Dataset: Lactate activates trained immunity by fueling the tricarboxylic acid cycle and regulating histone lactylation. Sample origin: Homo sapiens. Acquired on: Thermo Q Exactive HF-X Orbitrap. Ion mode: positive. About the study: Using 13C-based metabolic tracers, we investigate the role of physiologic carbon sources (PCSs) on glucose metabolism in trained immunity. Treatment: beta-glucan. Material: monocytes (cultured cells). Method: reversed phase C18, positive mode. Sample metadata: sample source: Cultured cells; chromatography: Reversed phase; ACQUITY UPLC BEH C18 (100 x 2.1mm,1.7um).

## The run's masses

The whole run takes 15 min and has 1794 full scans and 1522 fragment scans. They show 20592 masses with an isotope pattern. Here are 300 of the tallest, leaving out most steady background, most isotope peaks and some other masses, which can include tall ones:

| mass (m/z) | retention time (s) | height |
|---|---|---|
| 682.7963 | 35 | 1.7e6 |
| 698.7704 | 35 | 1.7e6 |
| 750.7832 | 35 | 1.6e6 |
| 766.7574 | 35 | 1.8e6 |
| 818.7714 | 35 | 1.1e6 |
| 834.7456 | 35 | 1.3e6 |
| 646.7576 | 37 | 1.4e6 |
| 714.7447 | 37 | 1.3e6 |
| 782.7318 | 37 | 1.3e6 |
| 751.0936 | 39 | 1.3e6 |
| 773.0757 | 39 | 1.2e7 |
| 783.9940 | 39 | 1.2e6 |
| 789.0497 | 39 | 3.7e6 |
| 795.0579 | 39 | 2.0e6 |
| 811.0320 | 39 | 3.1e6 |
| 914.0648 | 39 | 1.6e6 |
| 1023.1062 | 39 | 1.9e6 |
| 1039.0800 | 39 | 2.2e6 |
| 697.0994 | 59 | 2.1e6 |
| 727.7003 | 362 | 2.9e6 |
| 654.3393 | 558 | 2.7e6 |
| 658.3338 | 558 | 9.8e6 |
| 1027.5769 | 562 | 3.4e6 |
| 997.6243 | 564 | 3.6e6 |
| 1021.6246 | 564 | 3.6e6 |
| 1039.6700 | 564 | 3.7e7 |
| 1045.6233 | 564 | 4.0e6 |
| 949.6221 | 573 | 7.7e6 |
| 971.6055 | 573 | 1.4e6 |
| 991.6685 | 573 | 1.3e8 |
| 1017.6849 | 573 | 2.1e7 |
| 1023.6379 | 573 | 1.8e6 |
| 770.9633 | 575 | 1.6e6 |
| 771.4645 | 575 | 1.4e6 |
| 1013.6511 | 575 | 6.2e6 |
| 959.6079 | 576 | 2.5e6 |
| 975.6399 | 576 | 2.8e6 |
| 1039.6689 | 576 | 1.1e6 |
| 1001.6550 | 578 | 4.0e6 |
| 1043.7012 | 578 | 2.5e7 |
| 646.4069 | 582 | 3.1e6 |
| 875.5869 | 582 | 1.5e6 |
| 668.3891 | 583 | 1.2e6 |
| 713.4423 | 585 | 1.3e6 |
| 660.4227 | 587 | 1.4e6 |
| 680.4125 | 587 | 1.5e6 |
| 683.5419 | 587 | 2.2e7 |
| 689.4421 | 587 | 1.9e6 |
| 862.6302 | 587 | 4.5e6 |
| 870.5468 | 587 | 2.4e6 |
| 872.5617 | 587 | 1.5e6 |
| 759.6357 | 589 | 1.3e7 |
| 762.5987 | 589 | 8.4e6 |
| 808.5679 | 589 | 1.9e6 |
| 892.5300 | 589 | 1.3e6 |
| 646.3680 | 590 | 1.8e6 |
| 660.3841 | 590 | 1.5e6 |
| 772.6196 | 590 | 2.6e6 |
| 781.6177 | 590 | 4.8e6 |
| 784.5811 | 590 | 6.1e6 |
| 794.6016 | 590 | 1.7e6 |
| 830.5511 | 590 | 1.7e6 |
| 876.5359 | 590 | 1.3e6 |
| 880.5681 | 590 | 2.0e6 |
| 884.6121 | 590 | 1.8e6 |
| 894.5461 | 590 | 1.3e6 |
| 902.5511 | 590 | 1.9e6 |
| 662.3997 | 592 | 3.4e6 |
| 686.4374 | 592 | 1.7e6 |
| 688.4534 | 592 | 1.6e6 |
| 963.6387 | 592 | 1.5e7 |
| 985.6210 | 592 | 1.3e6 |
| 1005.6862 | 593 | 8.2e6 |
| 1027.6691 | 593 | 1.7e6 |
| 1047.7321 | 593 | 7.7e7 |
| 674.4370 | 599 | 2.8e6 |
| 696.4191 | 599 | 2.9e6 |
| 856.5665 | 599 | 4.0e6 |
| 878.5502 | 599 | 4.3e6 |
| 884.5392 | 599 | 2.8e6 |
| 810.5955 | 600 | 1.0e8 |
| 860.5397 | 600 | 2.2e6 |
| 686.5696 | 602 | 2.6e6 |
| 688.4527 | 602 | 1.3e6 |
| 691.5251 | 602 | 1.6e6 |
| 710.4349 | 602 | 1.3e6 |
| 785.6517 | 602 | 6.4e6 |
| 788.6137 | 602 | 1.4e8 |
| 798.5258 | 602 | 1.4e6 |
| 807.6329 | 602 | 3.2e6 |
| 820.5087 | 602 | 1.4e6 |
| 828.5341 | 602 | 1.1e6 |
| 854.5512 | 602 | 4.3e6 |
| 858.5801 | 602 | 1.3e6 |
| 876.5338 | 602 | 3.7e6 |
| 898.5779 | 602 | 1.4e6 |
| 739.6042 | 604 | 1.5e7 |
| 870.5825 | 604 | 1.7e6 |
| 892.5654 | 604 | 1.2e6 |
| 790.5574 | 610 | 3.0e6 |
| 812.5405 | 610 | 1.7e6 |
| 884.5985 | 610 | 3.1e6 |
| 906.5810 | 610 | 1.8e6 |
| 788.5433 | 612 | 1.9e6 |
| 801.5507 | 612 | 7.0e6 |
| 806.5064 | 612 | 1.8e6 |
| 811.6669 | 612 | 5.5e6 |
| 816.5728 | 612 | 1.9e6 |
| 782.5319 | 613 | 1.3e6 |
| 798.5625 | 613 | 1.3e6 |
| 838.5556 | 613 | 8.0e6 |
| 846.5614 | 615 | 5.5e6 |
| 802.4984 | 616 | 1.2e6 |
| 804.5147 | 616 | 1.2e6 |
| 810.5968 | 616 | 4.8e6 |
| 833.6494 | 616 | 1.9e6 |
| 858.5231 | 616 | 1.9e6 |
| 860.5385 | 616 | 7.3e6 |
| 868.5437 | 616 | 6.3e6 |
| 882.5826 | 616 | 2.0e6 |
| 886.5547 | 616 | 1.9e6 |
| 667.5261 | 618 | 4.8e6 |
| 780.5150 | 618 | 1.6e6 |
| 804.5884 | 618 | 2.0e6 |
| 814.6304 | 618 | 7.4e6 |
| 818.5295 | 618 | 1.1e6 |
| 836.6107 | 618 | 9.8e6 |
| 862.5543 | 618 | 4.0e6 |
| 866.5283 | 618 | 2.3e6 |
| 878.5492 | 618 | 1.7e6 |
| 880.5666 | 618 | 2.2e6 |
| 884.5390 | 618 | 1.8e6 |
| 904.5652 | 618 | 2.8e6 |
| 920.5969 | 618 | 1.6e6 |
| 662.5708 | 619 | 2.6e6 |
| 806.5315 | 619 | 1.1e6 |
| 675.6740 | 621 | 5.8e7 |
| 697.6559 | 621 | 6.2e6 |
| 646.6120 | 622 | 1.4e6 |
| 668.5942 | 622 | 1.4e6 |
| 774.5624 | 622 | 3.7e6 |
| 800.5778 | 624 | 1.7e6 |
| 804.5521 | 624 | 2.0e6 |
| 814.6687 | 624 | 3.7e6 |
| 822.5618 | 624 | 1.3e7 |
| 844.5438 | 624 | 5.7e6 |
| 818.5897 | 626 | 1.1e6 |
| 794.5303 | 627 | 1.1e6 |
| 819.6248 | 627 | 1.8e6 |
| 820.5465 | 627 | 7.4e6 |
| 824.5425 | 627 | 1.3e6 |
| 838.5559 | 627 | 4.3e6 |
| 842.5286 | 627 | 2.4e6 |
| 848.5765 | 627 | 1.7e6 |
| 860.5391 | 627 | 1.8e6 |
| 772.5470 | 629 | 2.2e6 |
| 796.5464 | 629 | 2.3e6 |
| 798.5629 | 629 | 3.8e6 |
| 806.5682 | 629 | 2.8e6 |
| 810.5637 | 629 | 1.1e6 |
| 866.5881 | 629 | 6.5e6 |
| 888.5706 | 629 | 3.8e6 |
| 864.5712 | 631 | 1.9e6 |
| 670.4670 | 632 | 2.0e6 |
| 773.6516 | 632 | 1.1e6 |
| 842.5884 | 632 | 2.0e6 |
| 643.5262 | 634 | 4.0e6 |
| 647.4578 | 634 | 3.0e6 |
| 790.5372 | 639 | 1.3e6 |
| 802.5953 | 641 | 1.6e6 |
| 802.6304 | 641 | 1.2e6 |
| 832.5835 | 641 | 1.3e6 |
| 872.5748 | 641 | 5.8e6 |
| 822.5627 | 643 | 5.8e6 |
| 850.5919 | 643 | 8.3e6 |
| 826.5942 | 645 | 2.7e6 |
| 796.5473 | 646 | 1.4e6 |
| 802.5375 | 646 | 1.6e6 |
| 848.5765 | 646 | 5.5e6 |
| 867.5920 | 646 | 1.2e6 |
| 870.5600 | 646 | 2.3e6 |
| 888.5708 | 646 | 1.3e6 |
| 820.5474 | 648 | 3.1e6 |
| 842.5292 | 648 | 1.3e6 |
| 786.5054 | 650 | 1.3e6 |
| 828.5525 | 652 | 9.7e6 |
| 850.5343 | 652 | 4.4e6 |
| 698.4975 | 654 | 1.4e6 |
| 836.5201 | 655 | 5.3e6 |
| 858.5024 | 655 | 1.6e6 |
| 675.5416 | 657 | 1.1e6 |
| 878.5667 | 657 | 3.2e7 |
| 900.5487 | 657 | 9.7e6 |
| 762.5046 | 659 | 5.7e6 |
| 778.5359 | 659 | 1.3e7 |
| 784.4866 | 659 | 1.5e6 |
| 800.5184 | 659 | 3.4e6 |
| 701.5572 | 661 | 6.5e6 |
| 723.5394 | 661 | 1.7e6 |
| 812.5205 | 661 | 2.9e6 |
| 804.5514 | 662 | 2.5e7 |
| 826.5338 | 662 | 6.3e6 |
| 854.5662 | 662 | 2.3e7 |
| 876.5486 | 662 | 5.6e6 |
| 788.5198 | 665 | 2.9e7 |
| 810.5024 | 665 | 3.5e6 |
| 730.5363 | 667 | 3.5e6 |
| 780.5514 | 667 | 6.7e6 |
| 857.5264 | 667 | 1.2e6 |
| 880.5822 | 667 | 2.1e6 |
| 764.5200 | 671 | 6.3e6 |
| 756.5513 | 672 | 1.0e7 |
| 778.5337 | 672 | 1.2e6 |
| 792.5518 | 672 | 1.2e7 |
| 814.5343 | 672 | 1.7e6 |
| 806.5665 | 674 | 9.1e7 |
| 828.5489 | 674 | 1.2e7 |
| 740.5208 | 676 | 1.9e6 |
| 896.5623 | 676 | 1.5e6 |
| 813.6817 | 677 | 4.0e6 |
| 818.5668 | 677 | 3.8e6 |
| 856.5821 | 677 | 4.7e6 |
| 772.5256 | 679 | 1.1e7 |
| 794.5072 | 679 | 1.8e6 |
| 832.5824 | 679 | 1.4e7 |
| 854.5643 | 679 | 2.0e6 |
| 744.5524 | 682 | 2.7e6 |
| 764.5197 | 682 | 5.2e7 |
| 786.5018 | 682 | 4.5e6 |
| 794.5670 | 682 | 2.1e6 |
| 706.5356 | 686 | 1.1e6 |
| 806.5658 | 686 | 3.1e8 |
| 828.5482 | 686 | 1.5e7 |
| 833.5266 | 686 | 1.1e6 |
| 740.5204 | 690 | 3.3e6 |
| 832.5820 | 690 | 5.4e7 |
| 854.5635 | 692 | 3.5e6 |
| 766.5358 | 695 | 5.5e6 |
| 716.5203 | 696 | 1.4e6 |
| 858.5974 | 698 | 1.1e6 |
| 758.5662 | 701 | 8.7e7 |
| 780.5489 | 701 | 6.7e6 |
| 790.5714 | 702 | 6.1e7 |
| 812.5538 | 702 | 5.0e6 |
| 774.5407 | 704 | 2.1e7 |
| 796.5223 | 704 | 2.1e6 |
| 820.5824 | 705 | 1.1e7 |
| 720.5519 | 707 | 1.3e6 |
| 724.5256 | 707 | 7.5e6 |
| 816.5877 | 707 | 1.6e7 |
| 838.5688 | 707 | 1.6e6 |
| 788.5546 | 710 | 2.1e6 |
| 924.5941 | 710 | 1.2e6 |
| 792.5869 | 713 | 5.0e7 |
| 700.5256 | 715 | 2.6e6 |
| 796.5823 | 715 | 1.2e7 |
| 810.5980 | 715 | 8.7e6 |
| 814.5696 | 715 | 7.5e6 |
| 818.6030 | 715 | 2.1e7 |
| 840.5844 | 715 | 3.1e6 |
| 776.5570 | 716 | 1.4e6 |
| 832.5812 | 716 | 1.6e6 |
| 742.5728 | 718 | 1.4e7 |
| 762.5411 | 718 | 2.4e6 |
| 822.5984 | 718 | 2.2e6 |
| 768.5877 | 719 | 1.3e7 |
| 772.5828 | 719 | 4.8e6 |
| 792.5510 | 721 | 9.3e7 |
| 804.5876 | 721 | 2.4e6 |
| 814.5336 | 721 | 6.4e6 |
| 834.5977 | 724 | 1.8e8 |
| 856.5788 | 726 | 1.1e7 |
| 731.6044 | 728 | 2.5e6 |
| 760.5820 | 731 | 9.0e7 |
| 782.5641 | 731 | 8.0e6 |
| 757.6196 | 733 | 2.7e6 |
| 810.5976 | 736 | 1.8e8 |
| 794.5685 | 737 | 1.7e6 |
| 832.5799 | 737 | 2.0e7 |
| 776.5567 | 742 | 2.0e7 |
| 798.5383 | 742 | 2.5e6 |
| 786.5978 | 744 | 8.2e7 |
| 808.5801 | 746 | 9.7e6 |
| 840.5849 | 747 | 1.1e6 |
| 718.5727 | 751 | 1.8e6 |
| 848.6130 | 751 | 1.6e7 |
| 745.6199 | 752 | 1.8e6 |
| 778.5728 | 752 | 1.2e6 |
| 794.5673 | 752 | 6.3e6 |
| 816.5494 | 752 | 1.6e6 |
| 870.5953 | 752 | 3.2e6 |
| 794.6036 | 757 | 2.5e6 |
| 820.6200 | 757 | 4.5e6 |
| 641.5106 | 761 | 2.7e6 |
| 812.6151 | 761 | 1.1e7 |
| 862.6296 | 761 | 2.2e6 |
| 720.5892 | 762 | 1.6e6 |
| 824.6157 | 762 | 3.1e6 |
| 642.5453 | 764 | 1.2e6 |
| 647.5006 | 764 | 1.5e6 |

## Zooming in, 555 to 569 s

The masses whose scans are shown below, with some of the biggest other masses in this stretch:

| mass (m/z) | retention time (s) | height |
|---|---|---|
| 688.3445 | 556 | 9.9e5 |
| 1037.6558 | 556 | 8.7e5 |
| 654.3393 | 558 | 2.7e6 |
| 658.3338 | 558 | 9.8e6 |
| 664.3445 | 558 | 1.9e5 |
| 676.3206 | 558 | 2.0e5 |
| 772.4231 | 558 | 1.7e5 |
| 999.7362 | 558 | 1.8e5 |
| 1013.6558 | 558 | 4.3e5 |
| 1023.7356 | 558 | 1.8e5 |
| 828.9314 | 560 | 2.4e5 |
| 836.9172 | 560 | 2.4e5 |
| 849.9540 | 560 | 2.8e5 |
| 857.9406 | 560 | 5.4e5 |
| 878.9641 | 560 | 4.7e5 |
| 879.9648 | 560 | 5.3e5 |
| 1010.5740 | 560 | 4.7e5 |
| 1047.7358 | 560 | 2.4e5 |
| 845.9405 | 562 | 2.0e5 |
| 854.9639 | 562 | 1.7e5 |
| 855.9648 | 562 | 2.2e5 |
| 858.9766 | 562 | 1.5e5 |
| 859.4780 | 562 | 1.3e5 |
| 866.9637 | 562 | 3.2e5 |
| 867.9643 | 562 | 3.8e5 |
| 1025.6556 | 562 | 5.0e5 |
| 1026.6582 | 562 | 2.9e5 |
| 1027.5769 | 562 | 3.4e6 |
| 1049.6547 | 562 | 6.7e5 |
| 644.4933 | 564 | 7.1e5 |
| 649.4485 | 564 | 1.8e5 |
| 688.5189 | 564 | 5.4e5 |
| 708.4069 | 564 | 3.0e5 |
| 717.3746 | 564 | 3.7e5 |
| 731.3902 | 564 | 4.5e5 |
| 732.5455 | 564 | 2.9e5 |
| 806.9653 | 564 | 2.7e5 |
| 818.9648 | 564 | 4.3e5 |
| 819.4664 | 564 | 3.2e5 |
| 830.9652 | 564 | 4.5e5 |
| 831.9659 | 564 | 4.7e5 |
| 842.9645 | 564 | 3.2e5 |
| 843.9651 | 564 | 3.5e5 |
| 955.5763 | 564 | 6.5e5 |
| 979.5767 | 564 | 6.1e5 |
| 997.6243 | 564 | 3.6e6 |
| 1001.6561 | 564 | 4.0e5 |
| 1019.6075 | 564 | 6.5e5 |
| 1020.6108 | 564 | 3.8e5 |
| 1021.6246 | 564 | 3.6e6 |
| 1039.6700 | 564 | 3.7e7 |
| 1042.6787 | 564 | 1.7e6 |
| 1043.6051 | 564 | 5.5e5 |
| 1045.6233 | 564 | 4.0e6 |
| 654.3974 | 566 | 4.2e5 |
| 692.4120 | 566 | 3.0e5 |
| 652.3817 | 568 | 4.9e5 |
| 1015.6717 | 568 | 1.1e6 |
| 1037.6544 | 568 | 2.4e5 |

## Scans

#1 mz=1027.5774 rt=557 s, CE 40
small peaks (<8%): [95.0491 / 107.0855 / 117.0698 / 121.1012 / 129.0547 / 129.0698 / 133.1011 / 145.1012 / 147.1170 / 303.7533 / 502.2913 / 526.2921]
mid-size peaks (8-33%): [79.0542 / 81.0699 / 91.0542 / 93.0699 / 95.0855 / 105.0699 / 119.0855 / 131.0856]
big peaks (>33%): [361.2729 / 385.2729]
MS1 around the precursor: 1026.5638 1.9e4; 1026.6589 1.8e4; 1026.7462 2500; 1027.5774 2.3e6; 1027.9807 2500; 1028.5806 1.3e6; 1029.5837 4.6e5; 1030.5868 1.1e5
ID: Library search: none. No formula scored well. Small ions: 133.1011 C10H13+, 131.0856 C10H11+, 121.1012 C9H13+, 119.0855 C9H11+, 117.0698 C9H9+, 107.0855 C8H11+, 105.0699 C8H9+, 95.0855 C7H11+, 93.0699 C7H9+, 91.0542 C7H7+, 81.0699 C6H9+, 79.0542 C6H7+. Possible markers: 91.0542 (benzyl or tropylium).

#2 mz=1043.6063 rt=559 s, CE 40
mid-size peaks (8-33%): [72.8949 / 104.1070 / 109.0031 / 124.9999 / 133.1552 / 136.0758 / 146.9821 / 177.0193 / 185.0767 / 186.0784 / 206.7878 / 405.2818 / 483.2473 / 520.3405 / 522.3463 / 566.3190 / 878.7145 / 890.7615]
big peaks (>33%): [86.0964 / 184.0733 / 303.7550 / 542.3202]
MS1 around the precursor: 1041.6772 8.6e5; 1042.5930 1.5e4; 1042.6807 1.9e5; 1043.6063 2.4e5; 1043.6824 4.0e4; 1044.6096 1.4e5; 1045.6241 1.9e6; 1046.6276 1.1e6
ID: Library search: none. No formula scored well. Small ions: 136.0758 C8H10NO+, 104.1070 C5H14NO+, 86.0964 C5H12N+. Possible markers: 104.1070 (choline).

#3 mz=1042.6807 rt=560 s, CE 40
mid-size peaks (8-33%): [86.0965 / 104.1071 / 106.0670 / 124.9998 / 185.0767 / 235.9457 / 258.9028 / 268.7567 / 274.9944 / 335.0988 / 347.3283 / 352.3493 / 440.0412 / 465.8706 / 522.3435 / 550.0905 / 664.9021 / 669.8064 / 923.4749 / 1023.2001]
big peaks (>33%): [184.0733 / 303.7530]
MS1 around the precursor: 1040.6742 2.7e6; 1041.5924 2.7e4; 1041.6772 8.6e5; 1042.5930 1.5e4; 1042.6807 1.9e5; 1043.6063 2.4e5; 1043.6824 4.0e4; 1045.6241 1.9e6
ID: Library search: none. No formula scored well. Small ions: 104.1071 C5H14NO+, 86.0965 C5H12N+. Possible markers: 104.1071 (choline).

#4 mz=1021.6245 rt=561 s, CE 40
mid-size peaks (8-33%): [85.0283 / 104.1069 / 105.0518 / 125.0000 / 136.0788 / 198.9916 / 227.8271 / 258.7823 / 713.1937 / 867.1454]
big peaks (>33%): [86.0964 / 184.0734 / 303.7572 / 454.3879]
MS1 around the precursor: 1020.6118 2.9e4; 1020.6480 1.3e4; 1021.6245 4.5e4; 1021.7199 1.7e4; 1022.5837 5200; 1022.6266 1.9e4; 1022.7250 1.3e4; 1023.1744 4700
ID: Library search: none. No formula scored well. Small ions: 104.1069 C5H14NO+, 86.0964 C5H12N+, 85.0283 C4H5O2+. Possible markers: 104.1069 (choline).

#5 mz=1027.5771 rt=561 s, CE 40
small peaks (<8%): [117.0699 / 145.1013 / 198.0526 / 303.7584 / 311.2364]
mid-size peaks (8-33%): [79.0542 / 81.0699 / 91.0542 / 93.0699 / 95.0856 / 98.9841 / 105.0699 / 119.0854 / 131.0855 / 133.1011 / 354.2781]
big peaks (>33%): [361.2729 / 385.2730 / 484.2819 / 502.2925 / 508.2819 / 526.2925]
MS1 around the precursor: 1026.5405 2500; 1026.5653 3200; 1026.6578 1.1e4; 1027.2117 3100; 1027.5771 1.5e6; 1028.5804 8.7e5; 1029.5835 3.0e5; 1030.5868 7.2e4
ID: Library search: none. No formula scored well. Small ions: 145.1013 C11H13+, 133.1011 C10H13+, 131.0855 C10H11+, 119.0854 C9H11+, 117.0699 C9H9+, 105.0699 C8H9+, 95.0856 C7H11+, 93.0699 C7H9+, 91.0542 C7H7+, 81.0699 C6H9+, 79.0542 C6H7+. Possible markers: 91.0542 (benzyl or tropylium).

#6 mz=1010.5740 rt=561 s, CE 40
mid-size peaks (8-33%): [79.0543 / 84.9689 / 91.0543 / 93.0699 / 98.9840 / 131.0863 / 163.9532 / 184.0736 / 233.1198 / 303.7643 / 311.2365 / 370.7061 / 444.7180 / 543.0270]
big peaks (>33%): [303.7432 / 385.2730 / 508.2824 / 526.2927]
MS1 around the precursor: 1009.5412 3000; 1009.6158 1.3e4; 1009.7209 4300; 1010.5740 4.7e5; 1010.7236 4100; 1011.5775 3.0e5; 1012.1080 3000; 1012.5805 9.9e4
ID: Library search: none. No formula scored well. Small ions: 131.0863 C10H11+, 93.0699 C7H9+, 91.0543 C7H7+, 79.0543 C6H7+. Possible markers: 91.0543 (benzyl or tropylium).

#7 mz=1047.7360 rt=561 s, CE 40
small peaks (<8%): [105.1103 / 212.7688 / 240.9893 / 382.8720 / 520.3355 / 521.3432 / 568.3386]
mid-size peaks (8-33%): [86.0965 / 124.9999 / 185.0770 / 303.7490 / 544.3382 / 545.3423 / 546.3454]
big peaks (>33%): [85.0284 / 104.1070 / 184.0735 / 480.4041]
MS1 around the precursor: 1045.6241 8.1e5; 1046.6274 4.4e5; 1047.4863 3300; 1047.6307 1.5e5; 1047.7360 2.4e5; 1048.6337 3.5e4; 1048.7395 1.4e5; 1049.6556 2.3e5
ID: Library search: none. No formula scored well. Small ions: 104.1070 C5H14NO+, 86.0965 C5H12N+, 85.0284 C4H5O2+. Possible markers: 104.1070 (choline).

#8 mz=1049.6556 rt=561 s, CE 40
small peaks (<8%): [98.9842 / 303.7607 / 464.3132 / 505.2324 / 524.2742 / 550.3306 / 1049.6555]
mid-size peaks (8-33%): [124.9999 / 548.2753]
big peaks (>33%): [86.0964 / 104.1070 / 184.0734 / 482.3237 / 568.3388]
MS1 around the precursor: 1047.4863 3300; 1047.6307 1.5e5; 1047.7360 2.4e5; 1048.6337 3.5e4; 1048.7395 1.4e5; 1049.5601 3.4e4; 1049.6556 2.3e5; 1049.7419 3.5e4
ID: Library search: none. No formula scored well. Small ions: 104.1070 C5H14NO+, 86.0964 C5H12N+. Possible markers: 104.1070 (choline).

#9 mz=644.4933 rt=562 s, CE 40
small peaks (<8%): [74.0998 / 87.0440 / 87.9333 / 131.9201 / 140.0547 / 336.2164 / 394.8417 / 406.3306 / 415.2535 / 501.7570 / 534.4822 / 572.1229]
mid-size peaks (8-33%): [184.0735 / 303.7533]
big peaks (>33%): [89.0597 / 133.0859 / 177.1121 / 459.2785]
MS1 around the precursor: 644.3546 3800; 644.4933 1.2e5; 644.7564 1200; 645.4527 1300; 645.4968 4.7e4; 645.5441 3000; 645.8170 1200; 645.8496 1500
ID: Likely formula C32H66O11 ([M+NH4]+, ion C32H70NO11+). Confidence 0.87. Class: Organooxygen compounds.
Structure candidates for C32H66O11 [M+NH4]+, most likely first: CCCCCCCCCCCCOCCOCCOCCOCCOCCOCCOCCOCCOCCOCCO, p=37% | CC(C)CC(C)CC(CC(C)C)OCCOCCOCCOCCOCCOCCOCCOCCOCCOCCO, p=6% | CCCCCCCCCCC(C)OCCOCCOCCOCCOCCOCCOCCOCCOCCOCCO (in silico), p=4% | other, p=53%
Peak assignments: m/z 87.0440 C4H7O2+ | m/z 89.0597 C4H9O2+ | m/z 133.0859 C6H13O3+ | m/z 177.1121 C8H17O4+ | m/z 336.2164 C19H30NO4+ | m/z 415.2535 C18H39O10+ | m/z 459.2785 C20H43O11+

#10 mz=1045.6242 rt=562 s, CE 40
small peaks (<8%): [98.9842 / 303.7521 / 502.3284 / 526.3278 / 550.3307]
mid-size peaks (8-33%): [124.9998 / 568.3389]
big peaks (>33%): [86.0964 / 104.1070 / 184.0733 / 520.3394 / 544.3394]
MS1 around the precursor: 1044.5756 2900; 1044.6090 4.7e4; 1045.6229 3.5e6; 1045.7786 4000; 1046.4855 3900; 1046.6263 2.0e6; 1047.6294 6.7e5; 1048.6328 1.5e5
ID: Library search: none. No formula scored well. Small ions: 104.1070 C5H14NO+, 86.0964 C5H12N+. Possible markers: 104.1070 (choline).

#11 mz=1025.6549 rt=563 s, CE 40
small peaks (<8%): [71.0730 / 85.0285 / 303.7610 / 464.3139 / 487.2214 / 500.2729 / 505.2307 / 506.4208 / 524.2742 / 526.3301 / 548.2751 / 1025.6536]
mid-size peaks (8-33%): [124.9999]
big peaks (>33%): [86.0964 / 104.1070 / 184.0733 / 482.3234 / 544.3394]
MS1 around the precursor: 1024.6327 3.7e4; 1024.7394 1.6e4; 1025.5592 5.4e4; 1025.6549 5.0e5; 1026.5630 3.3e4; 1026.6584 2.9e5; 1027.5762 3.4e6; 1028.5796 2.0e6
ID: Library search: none. No formula scored well. Small ions: 104.1070 C5H14NO+, 86.0964 C5H12N+. Possible markers: 104.1070 (choline).

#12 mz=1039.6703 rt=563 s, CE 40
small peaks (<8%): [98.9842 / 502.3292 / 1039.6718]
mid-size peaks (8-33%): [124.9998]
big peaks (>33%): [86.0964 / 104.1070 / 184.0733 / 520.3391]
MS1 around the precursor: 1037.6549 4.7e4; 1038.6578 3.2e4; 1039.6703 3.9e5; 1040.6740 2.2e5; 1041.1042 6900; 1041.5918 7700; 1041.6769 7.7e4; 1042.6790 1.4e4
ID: Best ion formula, uncertain: C52H101N2O14P2+. Confidence 0.84. Class: Glycerophospholipids.
Peak assignments: m/z 86.0964 C5H12N+ | m/z 104.1070 C5H14NO+ | m/z 1039.6718 C52H101N2O14P2+ (precursor)

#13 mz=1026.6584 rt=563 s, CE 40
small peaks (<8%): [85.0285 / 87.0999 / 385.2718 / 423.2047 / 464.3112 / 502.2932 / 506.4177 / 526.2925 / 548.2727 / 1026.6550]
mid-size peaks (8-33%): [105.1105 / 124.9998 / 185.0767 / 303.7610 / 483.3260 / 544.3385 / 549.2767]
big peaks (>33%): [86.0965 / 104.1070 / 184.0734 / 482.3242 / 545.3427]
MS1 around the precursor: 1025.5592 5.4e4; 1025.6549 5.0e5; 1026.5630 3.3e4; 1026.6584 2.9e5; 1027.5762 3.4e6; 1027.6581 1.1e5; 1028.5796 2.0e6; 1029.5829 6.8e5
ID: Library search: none. No formula scored well. Small ions: 104.1070 C5H14NO+, 86.0965 C5H12N+. Possible markers: 104.1070 (choline).

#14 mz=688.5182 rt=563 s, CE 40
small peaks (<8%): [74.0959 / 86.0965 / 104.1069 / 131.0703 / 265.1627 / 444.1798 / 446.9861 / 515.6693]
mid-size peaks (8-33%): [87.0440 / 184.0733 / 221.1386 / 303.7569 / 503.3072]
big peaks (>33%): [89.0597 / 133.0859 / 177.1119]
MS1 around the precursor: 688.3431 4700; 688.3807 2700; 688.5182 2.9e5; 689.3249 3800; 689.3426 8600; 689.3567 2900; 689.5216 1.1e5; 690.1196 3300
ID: Likely formula C34H70O12 ([M+NH4]+, ion C34H74NO12+). Confidence 0.86. Class: Organooxygen compounds.
Structure candidates for C34H70O12 [M+NH4]+, most likely first: CCCCCCCCCCCCOCCOCCOCCOCCOCCOCCOCCOCCOCCOCCOCCO, p=36% | CCCCCCCCCCC(C)OCCOCCOCCOCCOCCOCCOCCOCCOCCOCCOCCO (in silico), p=4% | other, p=60%
Peak assignments: m/z 87.0440 C4H7O2+ | m/z 89.0597 C4H9O2+ | m/z 131.0703 C6H11O3+ | m/z 133.0859 C6H13O3+ | m/z 177.1119 C8H17O4+ | m/z 221.1386 C10H21O5+ | m/z 503.3072 C22H47O12+

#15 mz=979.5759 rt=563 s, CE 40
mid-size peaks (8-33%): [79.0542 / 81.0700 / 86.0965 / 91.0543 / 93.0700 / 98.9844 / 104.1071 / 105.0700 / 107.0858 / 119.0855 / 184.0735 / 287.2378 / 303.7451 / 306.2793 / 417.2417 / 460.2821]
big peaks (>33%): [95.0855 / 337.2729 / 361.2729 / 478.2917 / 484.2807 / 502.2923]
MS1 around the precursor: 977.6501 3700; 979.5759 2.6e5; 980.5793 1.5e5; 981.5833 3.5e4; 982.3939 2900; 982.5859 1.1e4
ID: A weak lead: LPC 16:3, C24H44NO7P, [2M+H]+. This ion alone may not settle the call. Confidence 0.68.
Peak assignments: m/z 79.0542 C6H7+ | m/z 81.0700 C6H9+ | m/z 86.0965 C5H12N+ | m/z 91.0543 C7H7+ | m/z 93.0700 C7H9+ | m/z 95.0855 C7H11+ | m/z 98.9844 H4O4P+ | m/z 104.1071 C5H14NO+ | m/z 105.0700 C8H9+ | m/z 107.0858 C8H11+ | m/z 119.0855 C9H11+ | m/z 287.2378 C20H31O+ | m/z 306.2793 C20H36NO+ | m/z 337.2729 C21H37O3+ | m/z 361.2729 C23H37O3+ | m/z 478.2917 C23H45NO7P+ | m/z 484.2807 C25H43NO6P+ | m/z 502.2923 C25H45NO7P+

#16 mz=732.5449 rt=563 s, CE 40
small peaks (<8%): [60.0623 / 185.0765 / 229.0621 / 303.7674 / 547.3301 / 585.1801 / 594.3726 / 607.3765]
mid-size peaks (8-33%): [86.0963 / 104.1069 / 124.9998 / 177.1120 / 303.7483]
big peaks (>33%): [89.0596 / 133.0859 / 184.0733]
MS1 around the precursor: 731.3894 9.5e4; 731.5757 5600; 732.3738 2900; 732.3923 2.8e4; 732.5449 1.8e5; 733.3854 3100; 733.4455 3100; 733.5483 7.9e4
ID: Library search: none. No formula scored well. Small ions: 133.0859 C6H13O3+, 104.1069 C5H14NO+, 89.0596 C4H9O2+, 86.0963 C5H12N+. Possible markers: 133.0859 (polyethylene glycol unit), 89.0596 (polyethylene glycol unit).

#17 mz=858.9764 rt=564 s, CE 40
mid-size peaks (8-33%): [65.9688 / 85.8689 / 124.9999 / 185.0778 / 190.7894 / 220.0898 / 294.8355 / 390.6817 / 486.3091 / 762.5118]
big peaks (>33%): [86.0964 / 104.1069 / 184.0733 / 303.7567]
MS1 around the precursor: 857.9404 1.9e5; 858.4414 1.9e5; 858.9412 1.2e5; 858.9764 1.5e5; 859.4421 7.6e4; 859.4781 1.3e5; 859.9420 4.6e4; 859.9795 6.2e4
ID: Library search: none. No formula scored well. Small ions: 104.1069 C5H14NO+, 86.0964 C5H12N+. Possible markers: 104.1069 (choline). The spectrum may be mixed.

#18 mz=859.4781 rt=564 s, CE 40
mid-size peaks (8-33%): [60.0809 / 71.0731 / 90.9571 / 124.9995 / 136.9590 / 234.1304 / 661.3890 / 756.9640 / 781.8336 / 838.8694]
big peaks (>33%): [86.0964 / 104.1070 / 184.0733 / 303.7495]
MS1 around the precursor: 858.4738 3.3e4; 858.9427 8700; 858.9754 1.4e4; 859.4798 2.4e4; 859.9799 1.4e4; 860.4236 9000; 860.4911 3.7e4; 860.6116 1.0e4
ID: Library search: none. No formula scored well. Small ions: 104.1070 C5H14NO+, 86.0964 C5H12N+, 60.0809 C3H10N+. Possible markers: 104.1070 (choline). The spectrum may be mixed.

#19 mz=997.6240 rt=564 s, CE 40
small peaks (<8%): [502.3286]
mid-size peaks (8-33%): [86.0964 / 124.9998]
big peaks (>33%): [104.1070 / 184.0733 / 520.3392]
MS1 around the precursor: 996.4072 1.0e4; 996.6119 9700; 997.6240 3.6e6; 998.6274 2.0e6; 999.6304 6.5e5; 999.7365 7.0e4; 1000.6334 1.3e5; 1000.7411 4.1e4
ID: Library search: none. No formula scored well. Small ions: 104.1070 C5H14NO+, 86.0964 C5H12N+. Possible markers: 104.1070 (choline).

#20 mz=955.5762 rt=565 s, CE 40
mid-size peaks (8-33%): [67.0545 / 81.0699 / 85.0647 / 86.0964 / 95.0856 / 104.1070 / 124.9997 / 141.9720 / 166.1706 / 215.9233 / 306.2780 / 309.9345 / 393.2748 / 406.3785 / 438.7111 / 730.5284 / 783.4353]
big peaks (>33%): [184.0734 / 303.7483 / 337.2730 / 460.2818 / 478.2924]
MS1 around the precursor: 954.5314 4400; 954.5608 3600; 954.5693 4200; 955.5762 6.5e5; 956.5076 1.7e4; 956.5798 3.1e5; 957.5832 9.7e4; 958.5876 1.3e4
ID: Best ion formula, uncertain: C46H89N2O14P2+. This ion alone may not settle the call. Confidence 0.83.
Peak assignments: m/z 67.0545 C5H7+ | m/z 81.0699 C6H9+ | m/z 85.0647 C5H9O+ | m/z 86.0964 C5H12N+ | m/z 95.0856 C7H11+ | m/z 104.1070 C5H14NO+ | m/z 306.2780 C20H36NO+ | m/z 309.9345 C3H6NO12P2+ | m/z 337.2730 C21H37O3+ | m/z 460.2818 C23H43NO6P+ | m/z 478.2924 C23H45NO7P+ | m/z 783.4353 C36H69N2O12P2+

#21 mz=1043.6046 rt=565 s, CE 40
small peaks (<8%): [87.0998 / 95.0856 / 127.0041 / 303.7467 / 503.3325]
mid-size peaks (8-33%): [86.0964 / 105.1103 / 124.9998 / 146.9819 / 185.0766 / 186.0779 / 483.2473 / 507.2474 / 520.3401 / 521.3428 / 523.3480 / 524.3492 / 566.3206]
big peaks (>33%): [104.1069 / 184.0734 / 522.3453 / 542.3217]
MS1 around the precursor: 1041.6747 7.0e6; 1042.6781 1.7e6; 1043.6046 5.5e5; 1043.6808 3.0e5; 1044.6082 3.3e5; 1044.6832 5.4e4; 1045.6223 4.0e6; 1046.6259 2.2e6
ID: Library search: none. No formula scored well. Small ions: 104.1069 C5H14NO+, 86.0964 C5H12N+. Possible markers: 104.1069 (choline).

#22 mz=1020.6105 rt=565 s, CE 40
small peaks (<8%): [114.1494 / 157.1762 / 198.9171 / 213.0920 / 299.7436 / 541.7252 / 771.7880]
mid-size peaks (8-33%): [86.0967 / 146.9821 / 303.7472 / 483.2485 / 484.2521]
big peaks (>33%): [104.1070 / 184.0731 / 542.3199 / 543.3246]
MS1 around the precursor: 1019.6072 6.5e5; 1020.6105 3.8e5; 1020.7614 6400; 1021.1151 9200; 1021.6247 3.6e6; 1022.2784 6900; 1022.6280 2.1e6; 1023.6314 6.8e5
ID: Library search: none. No formula scored well. Small ions: 104.1070 C5H14NO+, 86.0967 C5H12N+. Possible markers: 104.1070 (choline).

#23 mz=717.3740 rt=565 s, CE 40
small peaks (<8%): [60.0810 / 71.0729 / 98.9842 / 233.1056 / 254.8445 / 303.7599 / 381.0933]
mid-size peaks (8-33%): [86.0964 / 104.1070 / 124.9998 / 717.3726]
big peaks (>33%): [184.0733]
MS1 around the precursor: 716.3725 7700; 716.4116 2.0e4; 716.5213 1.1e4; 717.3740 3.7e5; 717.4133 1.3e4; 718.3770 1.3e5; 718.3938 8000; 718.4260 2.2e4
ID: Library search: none. No formula scored well. Small ions: 104.1070 C5H14NO+, 86.0964 C5H12N+, 60.0810 C3H10N+.

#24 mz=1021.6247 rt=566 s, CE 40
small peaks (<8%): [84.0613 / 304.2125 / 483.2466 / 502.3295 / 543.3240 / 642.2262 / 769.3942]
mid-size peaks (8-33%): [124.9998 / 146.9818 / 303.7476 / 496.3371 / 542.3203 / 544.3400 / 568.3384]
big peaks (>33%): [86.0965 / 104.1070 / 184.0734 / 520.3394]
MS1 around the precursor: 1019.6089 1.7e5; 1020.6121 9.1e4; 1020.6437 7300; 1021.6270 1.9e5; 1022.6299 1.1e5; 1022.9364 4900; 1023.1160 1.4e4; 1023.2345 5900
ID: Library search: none. No formula scored well. Small ions: 104.1070 C5H14NO+, 86.0965 C5H12N+. Possible markers: 104.1070 (choline).

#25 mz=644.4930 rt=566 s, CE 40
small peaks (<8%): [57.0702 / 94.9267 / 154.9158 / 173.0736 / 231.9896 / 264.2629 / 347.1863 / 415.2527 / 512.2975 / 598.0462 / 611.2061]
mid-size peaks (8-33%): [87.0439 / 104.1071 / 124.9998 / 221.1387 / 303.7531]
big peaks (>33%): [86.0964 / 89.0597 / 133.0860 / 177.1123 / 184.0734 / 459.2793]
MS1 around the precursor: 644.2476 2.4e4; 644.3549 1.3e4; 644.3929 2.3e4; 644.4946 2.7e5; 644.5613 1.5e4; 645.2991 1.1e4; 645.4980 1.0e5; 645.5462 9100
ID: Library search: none. No formula scored well. Small ions: 133.0860 C6H13O3+, 104.1071 C5H14NO+, 89.0597 C4H9O2+, 87.0439 C4H7O2+, 86.0964 C5H12N+, 57.0702 C4H9+. Possible markers: 133.0860 (polyethylene glycol unit), 104.1071 (choline), 89.0597 (polyethylene glycol unit).

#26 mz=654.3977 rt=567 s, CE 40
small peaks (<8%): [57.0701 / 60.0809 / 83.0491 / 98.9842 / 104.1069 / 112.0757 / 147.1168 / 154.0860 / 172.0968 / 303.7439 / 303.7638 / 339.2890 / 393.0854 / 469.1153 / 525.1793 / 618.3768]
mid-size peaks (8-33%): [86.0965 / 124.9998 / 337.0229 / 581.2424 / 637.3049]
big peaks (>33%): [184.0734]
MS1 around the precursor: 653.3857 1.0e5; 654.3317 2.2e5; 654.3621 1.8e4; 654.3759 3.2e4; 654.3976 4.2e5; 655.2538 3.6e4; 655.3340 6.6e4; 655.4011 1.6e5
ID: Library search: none. Formula candidates: C38H56NO8+ 0.20. Small ions: 147.1168 C11H15+, 104.1069 C5H14NO+, 86.0965 C5H12N+, 83.0491 C5H7O+.

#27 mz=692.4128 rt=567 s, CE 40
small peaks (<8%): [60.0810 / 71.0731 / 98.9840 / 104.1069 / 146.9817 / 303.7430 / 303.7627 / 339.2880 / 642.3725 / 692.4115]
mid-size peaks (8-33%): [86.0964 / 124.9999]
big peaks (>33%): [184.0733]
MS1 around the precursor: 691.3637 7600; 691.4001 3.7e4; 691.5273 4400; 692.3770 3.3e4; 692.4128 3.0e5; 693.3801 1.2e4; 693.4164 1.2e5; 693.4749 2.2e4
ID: Likely formula C34H62NO11P ([M+H]+, ion C34H63NO11P+). Confidence 0.87. Class: Glycerophospholipids.
Peak assignments: m/z 60.0810 C3H10N+ | m/z 86.0964 C5H12N+ | m/z 104.1069 C5H14NO+ | m/z 692.4115 C34H63NO11P+ (precursor)

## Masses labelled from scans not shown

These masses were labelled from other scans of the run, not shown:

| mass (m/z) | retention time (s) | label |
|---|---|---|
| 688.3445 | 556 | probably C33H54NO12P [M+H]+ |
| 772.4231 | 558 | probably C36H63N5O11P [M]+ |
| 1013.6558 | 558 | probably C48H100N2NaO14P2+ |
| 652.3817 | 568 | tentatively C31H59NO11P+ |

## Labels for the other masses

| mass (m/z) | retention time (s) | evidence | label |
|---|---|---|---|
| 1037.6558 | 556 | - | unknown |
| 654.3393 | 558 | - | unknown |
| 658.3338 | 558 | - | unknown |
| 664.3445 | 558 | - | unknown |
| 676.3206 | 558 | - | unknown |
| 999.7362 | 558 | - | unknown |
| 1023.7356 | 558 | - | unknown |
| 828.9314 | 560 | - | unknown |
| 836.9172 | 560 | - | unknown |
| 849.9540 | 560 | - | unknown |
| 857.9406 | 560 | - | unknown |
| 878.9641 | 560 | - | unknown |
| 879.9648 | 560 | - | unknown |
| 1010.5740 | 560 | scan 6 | unknown |
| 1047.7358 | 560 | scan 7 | unknown |
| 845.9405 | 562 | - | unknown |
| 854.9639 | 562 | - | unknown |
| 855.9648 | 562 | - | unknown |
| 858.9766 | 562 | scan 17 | unknown |
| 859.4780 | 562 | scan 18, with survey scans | probably an isotope peak of 858.9766 |
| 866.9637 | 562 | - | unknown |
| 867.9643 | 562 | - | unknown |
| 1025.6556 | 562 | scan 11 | unknown |
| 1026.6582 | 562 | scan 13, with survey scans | probably an isotope peak of 1025.6556 |
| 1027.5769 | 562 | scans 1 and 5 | unknown |
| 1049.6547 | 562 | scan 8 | unknown |
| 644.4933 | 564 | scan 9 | probably C32H66O11 [M+NH4]+ |
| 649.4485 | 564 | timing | probably [M+Na]+ of the molecule that gives 644.4933 (C32H66O11) |
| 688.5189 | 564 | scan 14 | probably C34H70O12 [M+NH4]+ |
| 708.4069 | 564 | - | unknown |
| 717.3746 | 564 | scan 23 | unknown |
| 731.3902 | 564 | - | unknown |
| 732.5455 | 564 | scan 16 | unknown |
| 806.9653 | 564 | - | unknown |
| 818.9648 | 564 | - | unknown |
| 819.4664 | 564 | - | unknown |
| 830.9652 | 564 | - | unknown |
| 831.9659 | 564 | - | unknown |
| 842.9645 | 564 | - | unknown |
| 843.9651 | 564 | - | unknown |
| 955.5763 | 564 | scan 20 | tentatively C46H89N2O14P2+ |
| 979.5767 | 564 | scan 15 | tentatively LPC 16:3, C24H44NO7P [2M+H]+ |
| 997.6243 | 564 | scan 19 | unknown |
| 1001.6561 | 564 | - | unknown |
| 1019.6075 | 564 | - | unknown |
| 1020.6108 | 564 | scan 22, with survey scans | probably an isotope peak of 1019.6075 |
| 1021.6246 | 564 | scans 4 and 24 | unknown |
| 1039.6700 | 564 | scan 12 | tentatively C52H101N2O14P2+ |
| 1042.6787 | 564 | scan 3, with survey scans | probably an isotope peak of 1039.6700 |
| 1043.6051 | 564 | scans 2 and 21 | unknown |
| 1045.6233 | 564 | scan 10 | unknown |
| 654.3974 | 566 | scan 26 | unknown |
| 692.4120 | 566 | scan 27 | probably C34H62NO11P [M+H]+ |
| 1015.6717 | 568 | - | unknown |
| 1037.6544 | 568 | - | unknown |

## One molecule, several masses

- At 564 s, 2 masses probably come from one molecule, C32H66O11: 644.4933 [M+NH4]+ and 649.4485 [M+Na]+.